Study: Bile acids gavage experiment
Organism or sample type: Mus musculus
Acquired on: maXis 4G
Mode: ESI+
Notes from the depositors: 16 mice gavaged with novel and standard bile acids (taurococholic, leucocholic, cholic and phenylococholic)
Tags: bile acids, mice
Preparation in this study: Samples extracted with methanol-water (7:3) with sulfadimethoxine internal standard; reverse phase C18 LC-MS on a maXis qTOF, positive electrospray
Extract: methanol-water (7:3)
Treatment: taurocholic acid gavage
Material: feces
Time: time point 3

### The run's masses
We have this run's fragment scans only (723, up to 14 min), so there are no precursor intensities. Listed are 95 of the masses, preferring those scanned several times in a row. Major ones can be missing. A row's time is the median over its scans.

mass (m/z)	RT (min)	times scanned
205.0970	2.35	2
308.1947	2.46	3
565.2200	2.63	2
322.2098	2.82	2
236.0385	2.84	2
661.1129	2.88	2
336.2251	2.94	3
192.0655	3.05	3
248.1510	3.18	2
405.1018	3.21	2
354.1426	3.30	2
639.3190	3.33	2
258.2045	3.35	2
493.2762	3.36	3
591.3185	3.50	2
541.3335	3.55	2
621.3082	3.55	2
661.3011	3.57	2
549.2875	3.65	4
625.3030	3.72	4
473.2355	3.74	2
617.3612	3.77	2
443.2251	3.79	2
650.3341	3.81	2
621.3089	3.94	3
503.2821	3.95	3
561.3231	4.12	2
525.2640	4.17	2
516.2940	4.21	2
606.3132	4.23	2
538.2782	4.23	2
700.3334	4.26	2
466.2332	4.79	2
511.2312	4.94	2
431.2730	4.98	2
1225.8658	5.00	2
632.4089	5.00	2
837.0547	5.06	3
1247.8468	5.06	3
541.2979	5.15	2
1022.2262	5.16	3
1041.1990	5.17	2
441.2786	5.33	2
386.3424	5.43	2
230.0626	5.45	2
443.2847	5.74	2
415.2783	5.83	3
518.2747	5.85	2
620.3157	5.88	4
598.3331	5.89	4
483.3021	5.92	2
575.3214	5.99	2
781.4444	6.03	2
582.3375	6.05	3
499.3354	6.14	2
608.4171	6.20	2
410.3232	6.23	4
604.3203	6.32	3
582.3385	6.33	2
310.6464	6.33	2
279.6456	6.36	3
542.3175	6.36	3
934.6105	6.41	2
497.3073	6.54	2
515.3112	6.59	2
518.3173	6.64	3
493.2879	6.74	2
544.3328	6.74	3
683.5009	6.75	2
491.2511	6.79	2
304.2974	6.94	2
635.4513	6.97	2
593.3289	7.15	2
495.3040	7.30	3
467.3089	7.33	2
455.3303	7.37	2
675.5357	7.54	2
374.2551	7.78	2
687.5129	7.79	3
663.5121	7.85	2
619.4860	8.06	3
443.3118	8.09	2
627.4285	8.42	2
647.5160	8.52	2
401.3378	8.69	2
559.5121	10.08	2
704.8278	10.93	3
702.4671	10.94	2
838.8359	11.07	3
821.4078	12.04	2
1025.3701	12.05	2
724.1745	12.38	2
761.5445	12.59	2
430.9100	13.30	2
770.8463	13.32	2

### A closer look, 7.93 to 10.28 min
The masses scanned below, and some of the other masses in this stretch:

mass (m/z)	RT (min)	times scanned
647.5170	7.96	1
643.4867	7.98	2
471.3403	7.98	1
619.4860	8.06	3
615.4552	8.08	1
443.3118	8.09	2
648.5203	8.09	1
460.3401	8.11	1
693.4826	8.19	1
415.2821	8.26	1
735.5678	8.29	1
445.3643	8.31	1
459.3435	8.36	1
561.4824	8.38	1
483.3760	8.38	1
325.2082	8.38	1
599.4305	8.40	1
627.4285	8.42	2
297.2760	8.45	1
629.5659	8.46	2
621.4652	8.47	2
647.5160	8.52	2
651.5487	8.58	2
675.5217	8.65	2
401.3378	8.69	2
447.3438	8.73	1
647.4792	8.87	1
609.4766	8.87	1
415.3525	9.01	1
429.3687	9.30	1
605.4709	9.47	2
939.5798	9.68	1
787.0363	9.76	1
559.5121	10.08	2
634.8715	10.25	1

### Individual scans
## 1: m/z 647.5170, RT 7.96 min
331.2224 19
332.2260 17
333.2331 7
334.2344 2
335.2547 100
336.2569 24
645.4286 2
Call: Ranked ion formulas (unconfirmed): C35H71N2O8+, score 0.26. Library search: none.

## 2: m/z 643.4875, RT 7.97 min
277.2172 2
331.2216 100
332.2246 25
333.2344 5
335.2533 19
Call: Ranked ion formulas (unconfirmed): C35H67N2O8+, score 0.12. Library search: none.

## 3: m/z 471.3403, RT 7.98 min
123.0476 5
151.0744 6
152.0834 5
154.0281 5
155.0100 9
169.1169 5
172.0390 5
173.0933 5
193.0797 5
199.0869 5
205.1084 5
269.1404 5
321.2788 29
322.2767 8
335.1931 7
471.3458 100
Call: Tentative composition C28H48NaO4+. This scan alone may not settle the call. Confidence 0.72.

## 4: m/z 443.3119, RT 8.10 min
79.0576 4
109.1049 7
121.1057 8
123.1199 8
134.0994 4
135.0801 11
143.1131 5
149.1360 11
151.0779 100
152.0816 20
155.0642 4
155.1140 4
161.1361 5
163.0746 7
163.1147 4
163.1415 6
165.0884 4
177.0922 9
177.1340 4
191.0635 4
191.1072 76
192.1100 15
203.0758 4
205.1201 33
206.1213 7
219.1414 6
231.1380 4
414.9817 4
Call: Tentative composition C28H43O4+. This scan alone may not settle the call. Much of the strong signal is not assigned to this ion.

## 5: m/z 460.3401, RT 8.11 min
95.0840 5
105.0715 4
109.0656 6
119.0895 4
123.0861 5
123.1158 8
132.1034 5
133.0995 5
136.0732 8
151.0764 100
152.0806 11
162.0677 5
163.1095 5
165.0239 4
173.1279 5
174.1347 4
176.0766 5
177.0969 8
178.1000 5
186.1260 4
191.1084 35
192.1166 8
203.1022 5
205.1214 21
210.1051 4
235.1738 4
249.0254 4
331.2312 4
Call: C28H46NO4+; most likely C28H42O4 as [M+NH4]+. No structure assigned. Confidence 0.77.

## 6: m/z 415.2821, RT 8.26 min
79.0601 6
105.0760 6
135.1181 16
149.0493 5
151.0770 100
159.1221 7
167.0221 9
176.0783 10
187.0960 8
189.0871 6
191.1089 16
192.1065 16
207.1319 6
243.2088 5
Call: Tentative composition C26H39O4+. This scan alone may not settle the call. Much of the strong signal is not assigned to this ion.

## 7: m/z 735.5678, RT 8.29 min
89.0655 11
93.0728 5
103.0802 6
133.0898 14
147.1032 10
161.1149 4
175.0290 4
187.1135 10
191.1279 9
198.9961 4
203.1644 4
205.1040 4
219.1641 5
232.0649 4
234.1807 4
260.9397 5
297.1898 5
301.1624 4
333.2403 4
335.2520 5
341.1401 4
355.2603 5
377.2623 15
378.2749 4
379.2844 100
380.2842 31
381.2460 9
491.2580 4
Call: Tentative composition C42H80NaO8+. This scan alone may not settle the call. Confidence 0.79.

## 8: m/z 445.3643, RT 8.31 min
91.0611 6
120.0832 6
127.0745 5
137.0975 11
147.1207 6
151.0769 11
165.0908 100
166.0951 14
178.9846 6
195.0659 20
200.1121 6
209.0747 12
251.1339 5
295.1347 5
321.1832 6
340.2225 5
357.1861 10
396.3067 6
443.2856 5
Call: Assigned ions: 165.0908 C10H13O2+, 137.0975 C9H13O+, 127.0745 C7H11O2+. Tentative composition C29H49O3+. Confidence 0.79.

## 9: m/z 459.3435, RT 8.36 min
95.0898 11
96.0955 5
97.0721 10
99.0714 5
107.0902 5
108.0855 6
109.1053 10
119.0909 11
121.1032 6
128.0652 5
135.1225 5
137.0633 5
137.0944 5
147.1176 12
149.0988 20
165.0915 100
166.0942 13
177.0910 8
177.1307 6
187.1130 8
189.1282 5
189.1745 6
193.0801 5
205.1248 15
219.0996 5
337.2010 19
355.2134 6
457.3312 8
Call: C29H47O4+; most likely C29H46O4 as [M+H]+. No structure assigned. Confidence 0.71. Likely class: Prenol lipids.

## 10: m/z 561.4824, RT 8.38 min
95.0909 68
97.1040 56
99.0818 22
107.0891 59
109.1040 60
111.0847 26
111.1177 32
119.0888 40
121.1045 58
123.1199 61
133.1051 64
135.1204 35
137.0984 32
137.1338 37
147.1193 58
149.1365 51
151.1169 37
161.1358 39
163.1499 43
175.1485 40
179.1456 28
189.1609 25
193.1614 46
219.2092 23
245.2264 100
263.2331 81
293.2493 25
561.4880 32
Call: Ion formula C36H65O4+; adduct and structure open. This scan alone may not settle the call. Much of the strong signal is not assigned to this ion.

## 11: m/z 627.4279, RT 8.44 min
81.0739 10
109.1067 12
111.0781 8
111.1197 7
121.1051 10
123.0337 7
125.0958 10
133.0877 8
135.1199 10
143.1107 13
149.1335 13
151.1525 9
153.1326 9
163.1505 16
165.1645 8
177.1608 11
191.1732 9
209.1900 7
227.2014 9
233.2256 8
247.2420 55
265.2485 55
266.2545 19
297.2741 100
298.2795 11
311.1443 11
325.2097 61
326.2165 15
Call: Small ions: 165.1645 C12H21+, 149.1335 C11H17+. Formula: undetermined. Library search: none.

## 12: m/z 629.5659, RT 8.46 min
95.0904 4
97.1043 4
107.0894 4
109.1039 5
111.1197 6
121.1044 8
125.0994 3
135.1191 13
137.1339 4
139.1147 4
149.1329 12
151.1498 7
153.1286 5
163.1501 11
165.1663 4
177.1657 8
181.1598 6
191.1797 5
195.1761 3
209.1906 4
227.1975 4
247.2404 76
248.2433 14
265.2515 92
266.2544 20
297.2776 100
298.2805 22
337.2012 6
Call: Small ions: 153.1286 C10H17O+, 149.1329 C11H17+. Formula: undetermined. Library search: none.

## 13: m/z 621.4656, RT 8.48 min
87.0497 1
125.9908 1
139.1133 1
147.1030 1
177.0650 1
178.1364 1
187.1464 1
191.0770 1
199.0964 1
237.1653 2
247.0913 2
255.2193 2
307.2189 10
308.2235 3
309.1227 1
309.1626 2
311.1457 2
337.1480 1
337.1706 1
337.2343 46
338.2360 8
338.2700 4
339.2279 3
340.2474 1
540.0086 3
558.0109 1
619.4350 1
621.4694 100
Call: Tentative composition C35H66NaO7+.

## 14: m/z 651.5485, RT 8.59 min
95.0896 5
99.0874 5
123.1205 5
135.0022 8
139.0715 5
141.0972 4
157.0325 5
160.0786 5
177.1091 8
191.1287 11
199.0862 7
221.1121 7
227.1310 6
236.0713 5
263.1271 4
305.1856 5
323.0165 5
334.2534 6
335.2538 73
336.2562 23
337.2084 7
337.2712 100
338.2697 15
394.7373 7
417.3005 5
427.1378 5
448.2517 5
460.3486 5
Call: Ion formula C38H76NaO6+; adduct and structure open. This scan alone may not settle the call. Confidence 0.90.

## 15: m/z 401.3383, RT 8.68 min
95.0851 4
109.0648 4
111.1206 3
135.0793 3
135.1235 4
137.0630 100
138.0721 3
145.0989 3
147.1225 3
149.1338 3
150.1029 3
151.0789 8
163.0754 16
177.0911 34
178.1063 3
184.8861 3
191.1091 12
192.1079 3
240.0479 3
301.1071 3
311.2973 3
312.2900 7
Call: Tentative composition C27H45O2+. This scan alone may not settle the call. Much of the strong signal is not assigned to this ion.

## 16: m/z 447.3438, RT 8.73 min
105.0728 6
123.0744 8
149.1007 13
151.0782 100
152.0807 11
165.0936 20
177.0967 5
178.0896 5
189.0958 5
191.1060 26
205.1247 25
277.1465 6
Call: Ion formula C28H47O4+; adduct and structure open. This scan alone may not settle the call. Much of the strong signal is not assigned to this ion.

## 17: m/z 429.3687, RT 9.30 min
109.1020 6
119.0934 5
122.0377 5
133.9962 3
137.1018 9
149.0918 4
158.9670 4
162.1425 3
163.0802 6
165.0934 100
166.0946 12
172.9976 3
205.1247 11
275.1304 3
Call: Tentative composition C29H49O2+. This scan alone may not settle the call. Much of the strong signal is not assigned to this ion.

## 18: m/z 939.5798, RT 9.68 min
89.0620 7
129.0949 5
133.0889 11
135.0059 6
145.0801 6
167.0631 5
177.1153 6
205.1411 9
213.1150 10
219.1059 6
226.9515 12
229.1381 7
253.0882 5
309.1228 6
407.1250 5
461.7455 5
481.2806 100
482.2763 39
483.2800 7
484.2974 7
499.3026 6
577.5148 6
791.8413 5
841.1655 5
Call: C56H86NaO6P2+; most likely C28H43O3P as [2M+Na]+. No structure assigned. This ion alone may not settle the call. Confidence 0.74.

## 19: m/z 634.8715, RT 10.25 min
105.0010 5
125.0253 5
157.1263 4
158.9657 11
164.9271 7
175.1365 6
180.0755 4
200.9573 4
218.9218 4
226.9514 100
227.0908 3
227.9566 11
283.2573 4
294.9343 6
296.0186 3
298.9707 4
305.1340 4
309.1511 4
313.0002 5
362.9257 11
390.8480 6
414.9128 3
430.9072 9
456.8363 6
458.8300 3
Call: Likely salt cluster ion. Confidence 0.80.

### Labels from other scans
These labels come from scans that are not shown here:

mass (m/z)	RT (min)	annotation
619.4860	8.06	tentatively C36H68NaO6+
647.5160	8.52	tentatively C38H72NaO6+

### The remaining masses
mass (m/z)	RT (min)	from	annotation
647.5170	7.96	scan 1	not assigned
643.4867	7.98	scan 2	not assigned
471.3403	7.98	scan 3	tentatively C28H48NaO4+
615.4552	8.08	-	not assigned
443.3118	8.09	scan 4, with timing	probably [M+H]+ of the molecule that gives 460.3401 (C28H42O4)
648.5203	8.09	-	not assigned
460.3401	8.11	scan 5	probably C28H42O4 [M+NH4]+
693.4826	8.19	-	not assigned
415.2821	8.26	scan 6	tentatively C26H39O4+ (the spectrum may be mixed)
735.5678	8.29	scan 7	tentatively C42H80NaO8+
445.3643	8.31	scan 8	tentatively C29H49O3+
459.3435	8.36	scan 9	probably C29H46O4 [M+H]+
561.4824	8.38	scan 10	probably C36H65O4+ (the spectrum may be mixed)
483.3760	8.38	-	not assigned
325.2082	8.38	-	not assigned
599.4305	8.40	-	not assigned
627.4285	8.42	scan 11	not assigned
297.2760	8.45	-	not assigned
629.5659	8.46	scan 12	not assigned
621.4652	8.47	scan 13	tentatively C35H66NaO7+
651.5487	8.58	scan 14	probably C38H76NaO6+
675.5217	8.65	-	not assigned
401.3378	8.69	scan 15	tentatively C27H45O2+ (the spectrum may be mixed)
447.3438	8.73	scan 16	probably C28H47O4+ (the spectrum may be mixed)
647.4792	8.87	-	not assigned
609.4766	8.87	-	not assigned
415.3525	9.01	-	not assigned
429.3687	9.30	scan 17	tentatively C29H49O2+ (the spectrum may be mixed)
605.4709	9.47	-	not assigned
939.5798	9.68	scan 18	probably C28H43O3P [2M+Na]+
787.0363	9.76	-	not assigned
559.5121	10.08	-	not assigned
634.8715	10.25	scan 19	probably a salt cluster ion

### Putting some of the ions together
- At 8.11 min, 2 masses probably come from one molecule, C28H42O4: 460.3401 [M+NH4]+ and 443.3118 [M+H]+.